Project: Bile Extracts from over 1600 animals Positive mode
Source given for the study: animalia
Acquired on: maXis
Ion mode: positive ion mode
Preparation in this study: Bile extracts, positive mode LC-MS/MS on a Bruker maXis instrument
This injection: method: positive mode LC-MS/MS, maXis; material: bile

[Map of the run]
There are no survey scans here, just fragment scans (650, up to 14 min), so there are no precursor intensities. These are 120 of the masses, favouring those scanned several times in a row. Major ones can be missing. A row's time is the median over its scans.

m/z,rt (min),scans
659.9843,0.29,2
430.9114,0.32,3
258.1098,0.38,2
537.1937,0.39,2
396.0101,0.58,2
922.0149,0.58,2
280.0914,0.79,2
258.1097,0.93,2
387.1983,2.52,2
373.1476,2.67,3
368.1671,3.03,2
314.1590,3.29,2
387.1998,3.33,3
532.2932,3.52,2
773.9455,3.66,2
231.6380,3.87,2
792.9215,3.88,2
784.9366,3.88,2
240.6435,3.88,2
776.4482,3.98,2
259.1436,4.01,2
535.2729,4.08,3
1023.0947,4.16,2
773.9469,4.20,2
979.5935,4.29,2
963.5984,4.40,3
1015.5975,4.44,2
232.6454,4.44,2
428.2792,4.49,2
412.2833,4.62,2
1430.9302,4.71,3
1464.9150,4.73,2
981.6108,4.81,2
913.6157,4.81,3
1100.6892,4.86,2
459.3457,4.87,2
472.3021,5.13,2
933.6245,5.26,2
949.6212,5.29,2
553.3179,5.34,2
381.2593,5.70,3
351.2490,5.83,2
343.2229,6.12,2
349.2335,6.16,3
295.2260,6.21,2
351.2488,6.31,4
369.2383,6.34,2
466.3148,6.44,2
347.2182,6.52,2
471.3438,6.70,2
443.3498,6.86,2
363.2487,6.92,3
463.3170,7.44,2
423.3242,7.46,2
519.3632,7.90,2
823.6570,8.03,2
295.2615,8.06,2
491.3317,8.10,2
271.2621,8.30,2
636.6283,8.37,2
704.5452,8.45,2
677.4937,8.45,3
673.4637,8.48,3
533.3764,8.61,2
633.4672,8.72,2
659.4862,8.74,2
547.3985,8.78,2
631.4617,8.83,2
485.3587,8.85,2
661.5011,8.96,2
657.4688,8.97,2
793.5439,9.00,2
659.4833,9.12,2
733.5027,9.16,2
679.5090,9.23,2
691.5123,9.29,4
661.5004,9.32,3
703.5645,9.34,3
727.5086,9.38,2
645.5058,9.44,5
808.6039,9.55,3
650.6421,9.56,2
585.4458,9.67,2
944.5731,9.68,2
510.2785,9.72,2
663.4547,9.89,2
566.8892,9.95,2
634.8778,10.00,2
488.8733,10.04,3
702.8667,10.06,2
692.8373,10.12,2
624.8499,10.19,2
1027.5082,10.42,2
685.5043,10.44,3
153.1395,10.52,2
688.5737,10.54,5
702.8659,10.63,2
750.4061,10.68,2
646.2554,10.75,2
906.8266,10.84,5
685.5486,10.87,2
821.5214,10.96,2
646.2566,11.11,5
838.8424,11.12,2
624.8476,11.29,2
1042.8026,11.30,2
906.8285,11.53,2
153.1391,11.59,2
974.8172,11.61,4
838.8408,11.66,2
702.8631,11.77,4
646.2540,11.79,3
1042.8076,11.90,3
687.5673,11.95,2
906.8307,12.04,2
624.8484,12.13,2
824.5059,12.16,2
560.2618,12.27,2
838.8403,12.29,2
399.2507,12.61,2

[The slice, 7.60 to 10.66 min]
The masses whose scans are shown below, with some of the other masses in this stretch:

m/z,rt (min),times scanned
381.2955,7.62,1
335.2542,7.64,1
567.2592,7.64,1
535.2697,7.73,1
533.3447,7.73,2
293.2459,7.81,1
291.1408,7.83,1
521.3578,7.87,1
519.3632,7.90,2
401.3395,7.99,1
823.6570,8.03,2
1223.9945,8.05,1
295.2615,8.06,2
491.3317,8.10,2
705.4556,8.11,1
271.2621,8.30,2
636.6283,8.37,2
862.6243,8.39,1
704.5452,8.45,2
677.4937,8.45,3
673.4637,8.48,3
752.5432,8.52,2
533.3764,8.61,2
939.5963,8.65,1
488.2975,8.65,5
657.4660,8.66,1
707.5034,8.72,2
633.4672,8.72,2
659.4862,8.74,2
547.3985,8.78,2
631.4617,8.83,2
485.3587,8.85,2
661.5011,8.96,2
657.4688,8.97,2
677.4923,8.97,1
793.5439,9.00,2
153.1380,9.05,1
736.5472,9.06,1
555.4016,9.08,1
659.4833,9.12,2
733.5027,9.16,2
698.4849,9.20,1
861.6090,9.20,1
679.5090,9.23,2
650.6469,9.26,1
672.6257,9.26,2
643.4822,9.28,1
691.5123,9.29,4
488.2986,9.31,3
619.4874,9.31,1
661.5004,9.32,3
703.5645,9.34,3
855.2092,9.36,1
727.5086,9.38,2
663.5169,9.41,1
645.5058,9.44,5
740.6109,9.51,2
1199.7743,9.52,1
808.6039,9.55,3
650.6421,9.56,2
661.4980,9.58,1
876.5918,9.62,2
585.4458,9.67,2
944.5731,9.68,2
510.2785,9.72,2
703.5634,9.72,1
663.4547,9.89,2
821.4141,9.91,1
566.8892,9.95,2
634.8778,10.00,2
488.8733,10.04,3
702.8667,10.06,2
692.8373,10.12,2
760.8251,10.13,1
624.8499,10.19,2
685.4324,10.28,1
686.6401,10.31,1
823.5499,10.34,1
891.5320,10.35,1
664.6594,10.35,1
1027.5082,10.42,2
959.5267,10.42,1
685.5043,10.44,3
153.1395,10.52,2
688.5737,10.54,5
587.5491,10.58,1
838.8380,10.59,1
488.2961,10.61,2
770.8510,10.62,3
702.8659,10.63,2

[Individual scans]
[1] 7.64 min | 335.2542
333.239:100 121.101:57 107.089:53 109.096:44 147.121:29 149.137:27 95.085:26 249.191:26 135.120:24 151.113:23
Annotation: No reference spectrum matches. No formula scored well. Small ions: 121.101 C9H13+.

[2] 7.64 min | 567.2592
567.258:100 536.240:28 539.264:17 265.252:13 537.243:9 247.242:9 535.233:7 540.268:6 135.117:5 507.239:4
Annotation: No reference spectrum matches. No formula scored well. Mass differences fit CO to 539.264, CH4O to 535.233, C2H4O2 to 507.239. Small ions: 135.117 C10H15+.

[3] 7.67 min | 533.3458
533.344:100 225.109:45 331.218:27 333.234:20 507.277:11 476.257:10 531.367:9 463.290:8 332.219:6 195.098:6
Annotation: Ion formula probably C29H50NaO7+. A better scan would help confirm this.

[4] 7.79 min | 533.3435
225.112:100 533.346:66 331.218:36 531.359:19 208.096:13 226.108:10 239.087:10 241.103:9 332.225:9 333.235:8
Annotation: Ion C29H50NaO7+, likely [M+Na]+ of C29H50O7; structure open. A better scan would help confirm this.
Assigned peaks:
- m/z 225.112 C12H17O4+
- m/z 241.103 C10H18NaO5+
- m/z 533.346 C29H50NaO7+ (precursor)

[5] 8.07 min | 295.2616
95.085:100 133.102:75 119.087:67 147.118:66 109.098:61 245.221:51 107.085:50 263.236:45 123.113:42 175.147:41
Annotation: Ion formula C19H35O2+; adduct and structure open. A better scan would help confirm this.

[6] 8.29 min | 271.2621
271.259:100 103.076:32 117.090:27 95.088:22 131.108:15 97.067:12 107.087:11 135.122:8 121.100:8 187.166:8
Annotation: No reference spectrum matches. No formula scored well. Small ions: 131.108 C7H15O2+, 103.076 C5H11O2+.

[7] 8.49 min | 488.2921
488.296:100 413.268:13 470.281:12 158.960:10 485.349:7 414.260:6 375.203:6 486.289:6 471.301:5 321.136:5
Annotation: Ion formula probably C26H43NNaO6+. A better scan would help confirm this.

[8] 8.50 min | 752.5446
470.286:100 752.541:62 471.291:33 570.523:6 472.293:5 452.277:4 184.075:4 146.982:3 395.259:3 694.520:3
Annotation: Ion C44H75NNaO7+, likely [M+Na]+ of C44H75NO7; structure open.
Possible structures for C44H75NO7 [M+Na]+ (probability):
- CCCCCCCCC=CCCCCCCCC(=O)OC1CCC2(C)C(C1)CC(O)C1C2CC(O)C2(C)C(C(C)CCC(=O)NCC(=O)O)CCC12 (in silico): 0.14
- CCCCCCCCC=CCCCCCCCC(=O)OC1CC2CC(O)CCC2(C)C2CC(O)C3(C)C(C(C)CCC(=O)NCC(=O)O)CCC3C12 (in silico): 0.05
- not listed: 0.81

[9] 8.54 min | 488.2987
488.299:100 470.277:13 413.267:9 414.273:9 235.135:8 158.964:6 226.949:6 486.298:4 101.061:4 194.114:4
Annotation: Ion formula probably C26H43NNaO6+. A better scan would help confirm this.

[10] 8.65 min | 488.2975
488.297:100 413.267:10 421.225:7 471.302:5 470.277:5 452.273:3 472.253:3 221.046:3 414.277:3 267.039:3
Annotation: Ion C26H43NNaO6+, likely [M+Na]+ of C26H43NO6; structure open.

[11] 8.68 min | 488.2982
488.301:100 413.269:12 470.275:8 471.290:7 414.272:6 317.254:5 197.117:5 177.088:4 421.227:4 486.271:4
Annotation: Ion formula probably C26H43NNaO6+. A better scan would help confirm this.

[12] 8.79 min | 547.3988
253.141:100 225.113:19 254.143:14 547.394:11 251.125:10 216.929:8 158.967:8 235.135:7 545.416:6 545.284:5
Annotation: Ion C33H55O6+, likely [M+H]+ of C33H54O6; structure open. Likely class: Cinnamic acids and derivatives. A better scan would help confirm this.
Possible structures for C33H54O6 [M+H]+ (probability):
- COC(=O)CCCCCCCCCCCCCCCCCCCCCOC(=O)C=Cc1ccc(O)c(OC)c1: 0.15
- COc1cc(C=CC(=O)OCCCCCCCCCCCCCCCCCCCCCCC(=O)O)ccc1O (in silico): 0.06
- not listed: 0.79
Assigned peaks:
- m/z 225.113 C12H17O4+
- m/z 235.135 C14H19O3+
- m/z 251.125 C14H19O4+
- m/z 253.141 C14H21O4+
- m/z 547.394 C33H55O6+ (precursor)

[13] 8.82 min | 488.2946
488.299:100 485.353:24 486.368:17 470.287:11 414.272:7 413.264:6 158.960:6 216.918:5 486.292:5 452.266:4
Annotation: Ion formula probably C26H43NNaO6+. A better scan would help confirm this.

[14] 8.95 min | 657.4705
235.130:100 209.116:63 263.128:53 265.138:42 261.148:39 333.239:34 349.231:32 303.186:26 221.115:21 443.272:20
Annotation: Ion C38H66NaO7+, likely [M+Na]+ of C38H66O7; structure open. A better scan would help confirm this.
Assigned peaks:
- m/z 221.115 C11H18NaO3+
- m/z 235.130 C12H20NaO3+
- m/z 263.128 C15H19O4+
- m/z 443.272 C25H40NaO5+

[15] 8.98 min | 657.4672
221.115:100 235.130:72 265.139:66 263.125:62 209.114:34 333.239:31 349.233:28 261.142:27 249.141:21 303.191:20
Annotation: Ion C38H66NaO7+, likely [M+Na]+ of C38H66O7; structure open. A better scan would help confirm this.
Assigned peaks:
- m/z 209.114 C10H18NaO3+
- m/z 235.130 C12H20NaO3+
- m/z 263.125 C13H20NaO4+
- m/z 265.139 C13H22NaO4+
- m/z 303.191 C17H28NaO3+
- m/z 333.239 C19H34NaO3+
- m/z 349.233 C19H34NaO4+

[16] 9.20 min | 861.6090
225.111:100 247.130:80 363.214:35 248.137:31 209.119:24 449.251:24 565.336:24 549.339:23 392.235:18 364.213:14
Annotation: A weak lead: PC 42:7, C50H86NO8P, [M+H]+. What was isolated is the M+1 isotope of that ion.

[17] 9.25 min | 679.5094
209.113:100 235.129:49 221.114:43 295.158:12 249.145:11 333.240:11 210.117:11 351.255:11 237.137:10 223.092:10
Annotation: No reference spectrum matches. Ranked ion formulas (unconfirmed): C35H71N2O10+, score 0.10.

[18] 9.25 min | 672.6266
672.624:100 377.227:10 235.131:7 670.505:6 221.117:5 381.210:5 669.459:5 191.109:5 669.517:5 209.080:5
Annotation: Ion formula C42H83NNaO3+; adduct and structure open. This ion alone may not settle the call.

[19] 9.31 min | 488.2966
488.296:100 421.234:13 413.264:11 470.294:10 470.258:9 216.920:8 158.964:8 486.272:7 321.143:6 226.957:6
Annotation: Ion formula probably C26H43NNaO6+.

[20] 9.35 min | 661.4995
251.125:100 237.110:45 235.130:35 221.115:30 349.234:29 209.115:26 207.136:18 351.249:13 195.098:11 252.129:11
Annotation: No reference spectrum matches. Ranked ion formulas (unconfirmed): C35H69N2O9+, score 0.11.

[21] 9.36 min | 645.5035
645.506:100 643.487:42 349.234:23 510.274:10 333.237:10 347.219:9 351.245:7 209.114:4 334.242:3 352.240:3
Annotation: Ion formula probably C38H70NaO6+. A better scan would help confirm this.

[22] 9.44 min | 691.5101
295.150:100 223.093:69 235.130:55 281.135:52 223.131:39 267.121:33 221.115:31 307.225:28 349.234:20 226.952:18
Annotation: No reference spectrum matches. Ranked ion formulas (unconfirmed): C39H72NaO8+, score 0.20.

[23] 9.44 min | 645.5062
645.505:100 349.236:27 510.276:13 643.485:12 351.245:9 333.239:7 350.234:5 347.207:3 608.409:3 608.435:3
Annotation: Ion formula probably C38H70NaO6+. A better scan would help confirm this.

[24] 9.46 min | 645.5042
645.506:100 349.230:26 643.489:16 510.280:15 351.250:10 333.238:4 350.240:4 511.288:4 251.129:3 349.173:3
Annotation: Ion formula probably C38H70NaO6+. A better scan would help confirm this.

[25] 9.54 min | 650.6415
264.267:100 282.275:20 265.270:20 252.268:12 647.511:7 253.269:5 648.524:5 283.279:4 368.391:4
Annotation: A weak lead: Cer 42:1;O2, C42H83NO3, [M+H]+. A better scan would help confirm this.
Assigned peaks:
- m/z 252.268 C17H34N+
- m/z 264.267 C18H34N+

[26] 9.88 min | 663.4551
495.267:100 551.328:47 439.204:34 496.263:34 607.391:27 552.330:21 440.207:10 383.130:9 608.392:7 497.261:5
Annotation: Likely Tris(2,4-di-tert-butylphenyl)phosphate, CC(C)(C)c1ccc(OP(=O)(Oc2ccc(C(C)(C)C)cc2C(C)(C)C)Oc2ccc(C(C)(C)C)cc2C(C)(C)C)c(C(C)(C)C)c1 (C42H63O4P, [M+H]+).
Possible structures for C42H63O4P [M+H]+ (probability):
- Tris(2,4-di-tert-butylphenyl)phosphate, CC(C)(C)c1ccc(OP(=O)(Oc2ccc(C(C)(C)C)cc2C(C)(C)C)Oc2ccc(C(C)(C)C)cc2C(C)(C)C)c(C(C)(C)C)c1: 0.82
- not listed: 0.18
Assigned peaks:
- m/z 439.204 C26H32O4P+
- m/z 495.267 C30H40O4P+
- m/z 551.328 C34H48O4P+
- m/z 607.391 C38H56O4P+ loss of C4H8

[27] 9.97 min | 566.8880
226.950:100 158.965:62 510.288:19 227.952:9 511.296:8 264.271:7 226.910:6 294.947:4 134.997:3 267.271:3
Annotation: Reads as salt cluster ion.

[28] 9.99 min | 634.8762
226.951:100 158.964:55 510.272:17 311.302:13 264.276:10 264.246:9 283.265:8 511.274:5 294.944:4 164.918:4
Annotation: Reads as salt cluster ion.

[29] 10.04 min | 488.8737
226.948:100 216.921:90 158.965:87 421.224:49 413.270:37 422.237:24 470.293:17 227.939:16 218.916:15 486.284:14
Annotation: Reads as inorganic or metal-containing ion.

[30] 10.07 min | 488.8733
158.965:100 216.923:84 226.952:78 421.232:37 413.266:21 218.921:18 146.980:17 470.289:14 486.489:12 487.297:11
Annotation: Reads as inorganic or metal-containing ion.

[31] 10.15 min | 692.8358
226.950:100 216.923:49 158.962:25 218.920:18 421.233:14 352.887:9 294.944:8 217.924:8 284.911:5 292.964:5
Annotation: Reads as inorganic or metal-containing ion.

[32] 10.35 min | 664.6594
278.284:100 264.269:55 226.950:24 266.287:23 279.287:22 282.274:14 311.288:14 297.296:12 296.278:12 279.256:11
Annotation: Probably Cer 43:1;O2, C43H85NO3, as [M+H]+.
Assigned peaks:
- m/z 264.269 C18H34N+
- m/z 278.284 C19H36N+

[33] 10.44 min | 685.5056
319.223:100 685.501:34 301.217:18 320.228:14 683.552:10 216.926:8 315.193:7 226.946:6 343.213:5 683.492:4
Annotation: Reads as inorganic or metal-containing ion. A better scan would help confirm this.

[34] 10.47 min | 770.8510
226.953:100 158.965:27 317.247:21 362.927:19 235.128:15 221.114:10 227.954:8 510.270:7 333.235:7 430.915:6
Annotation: Reads as salt cluster ion.

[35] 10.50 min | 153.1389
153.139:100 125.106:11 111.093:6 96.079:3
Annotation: Ion formula C9H17N2+; adduct and structure open. Likely class: Azepanes. A better scan would help confirm this.
Assigned peaks:
- m/z 125.106 C7H13N2+ loss of C2H4
- m/z 153.139 C9H17N2+ (precursor)

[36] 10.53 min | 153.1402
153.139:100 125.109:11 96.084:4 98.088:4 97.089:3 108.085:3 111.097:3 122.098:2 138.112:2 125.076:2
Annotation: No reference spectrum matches. No formula scored well. Mass differences fit C2H4 to 125.109, CH5N to 122.098.

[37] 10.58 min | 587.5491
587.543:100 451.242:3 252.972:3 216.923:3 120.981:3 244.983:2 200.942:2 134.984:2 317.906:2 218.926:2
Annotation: Reads as inorganic or metal-containing ion. A better scan would help confirm this.

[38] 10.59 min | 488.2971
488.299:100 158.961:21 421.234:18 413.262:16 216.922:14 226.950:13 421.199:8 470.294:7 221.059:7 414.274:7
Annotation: Ion C26H43NNaO6+, likely [M+Na]+ of C26H43NO6; structure open.

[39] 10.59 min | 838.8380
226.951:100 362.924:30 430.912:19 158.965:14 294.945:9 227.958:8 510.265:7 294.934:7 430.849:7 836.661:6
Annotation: Reads as salt cluster ion.

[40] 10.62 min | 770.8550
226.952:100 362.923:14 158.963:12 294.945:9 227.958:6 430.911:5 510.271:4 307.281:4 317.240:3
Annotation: Reads as salt cluster ion. A better scan would help confirm this.

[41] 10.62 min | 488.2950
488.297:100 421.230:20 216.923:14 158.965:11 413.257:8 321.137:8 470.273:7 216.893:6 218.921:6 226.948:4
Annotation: Ion formula probably C26H43NNaO6+. A better scan would help confirm this.

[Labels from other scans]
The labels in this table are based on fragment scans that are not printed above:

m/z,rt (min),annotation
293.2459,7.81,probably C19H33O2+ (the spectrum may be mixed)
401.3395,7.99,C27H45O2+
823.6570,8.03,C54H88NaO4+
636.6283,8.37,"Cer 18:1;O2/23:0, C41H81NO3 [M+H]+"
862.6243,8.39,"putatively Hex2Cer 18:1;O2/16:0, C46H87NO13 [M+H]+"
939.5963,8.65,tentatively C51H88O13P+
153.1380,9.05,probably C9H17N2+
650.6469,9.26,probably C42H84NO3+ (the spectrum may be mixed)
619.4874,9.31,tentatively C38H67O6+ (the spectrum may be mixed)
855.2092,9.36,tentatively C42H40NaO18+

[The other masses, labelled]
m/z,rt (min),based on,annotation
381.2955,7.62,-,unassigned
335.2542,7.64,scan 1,unassigned
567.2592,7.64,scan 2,unassigned
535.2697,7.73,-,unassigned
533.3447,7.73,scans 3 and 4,probably C29H50O7 [M+Na]+
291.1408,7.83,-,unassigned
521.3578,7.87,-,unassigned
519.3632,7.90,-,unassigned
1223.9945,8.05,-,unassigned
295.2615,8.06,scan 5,probably C19H35O2+
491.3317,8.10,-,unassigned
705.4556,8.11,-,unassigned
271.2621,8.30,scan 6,unassigned
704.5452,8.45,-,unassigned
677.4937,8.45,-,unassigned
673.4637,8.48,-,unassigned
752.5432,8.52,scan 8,probably C44H75NO7 [M+Na]+
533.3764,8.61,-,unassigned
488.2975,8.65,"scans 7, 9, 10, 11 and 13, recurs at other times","probably C26H43NO6 [M+Na]+ (perhaps background, or a peak's tail)"
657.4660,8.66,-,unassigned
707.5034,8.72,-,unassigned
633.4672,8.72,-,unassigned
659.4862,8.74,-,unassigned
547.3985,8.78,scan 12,probably C33H54O6 [M+H]+
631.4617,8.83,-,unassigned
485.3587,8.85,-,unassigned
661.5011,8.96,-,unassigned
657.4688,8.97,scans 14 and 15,probably C38H66O7 [M+Na]+
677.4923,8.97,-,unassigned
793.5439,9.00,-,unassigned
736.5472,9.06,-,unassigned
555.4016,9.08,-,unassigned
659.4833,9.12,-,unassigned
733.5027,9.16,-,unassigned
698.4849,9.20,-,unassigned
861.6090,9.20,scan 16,perhaps an isotope peak of C50H87NO8P+
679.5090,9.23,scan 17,unassigned
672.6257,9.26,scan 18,probably C42H83NNaO3+
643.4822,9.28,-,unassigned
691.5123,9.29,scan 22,unassigned
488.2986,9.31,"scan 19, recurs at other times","tentatively C26H43NNaO6+ (perhaps background, or a peak's tail)"
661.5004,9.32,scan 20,unassigned
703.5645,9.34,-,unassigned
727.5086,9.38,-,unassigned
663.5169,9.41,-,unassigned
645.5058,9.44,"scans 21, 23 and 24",tentatively C38H70NaO6+
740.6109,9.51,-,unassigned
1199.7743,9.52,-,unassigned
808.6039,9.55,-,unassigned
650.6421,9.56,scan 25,"tentatively Cer 42:1;O2, C42H83NO3 [M+H]+"
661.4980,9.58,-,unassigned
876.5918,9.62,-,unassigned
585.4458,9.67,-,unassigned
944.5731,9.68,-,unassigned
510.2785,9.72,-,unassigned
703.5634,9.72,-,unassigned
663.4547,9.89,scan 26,"likely Tris(2,4-di-tert-butylphenyl)phosphate, C42H63O4P [M+H]+, usually a lab contaminant"
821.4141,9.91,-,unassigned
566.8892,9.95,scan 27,probably a salt cluster ion
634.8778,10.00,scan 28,probably a salt cluster ion
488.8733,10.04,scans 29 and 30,probably an inorganic or metal-containing ion
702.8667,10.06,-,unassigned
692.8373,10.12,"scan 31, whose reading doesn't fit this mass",unassigned
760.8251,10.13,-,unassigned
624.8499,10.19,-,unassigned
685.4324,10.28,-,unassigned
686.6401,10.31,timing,probably [M+Na]+ of the molecule that gives 664.6594 (likely Cer 43:1;O2)
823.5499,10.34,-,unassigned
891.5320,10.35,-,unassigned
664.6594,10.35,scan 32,"likely Cer 43:1;O2, C43H85NO3 [M+H]+"
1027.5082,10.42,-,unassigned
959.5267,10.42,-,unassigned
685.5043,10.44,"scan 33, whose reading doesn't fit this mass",unassigned
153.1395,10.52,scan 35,probably C9H17N2+
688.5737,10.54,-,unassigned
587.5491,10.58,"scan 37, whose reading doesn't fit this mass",unassigned
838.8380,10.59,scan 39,probably a salt cluster ion
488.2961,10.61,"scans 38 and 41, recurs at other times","probably C26H43NO6 [M+Na]+ (perhaps background, or a peak's tail)"
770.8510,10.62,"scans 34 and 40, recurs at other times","probably a salt cluster ion (perhaps background, or a peak's tail)"
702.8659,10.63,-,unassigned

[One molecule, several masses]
- At 10.35 min, 2 masses probably come from one molecule, likely Cer 43:1;O2 (C43H85NO3): 664.6594 [M+H]+ and 686.6401 [M+Na]+.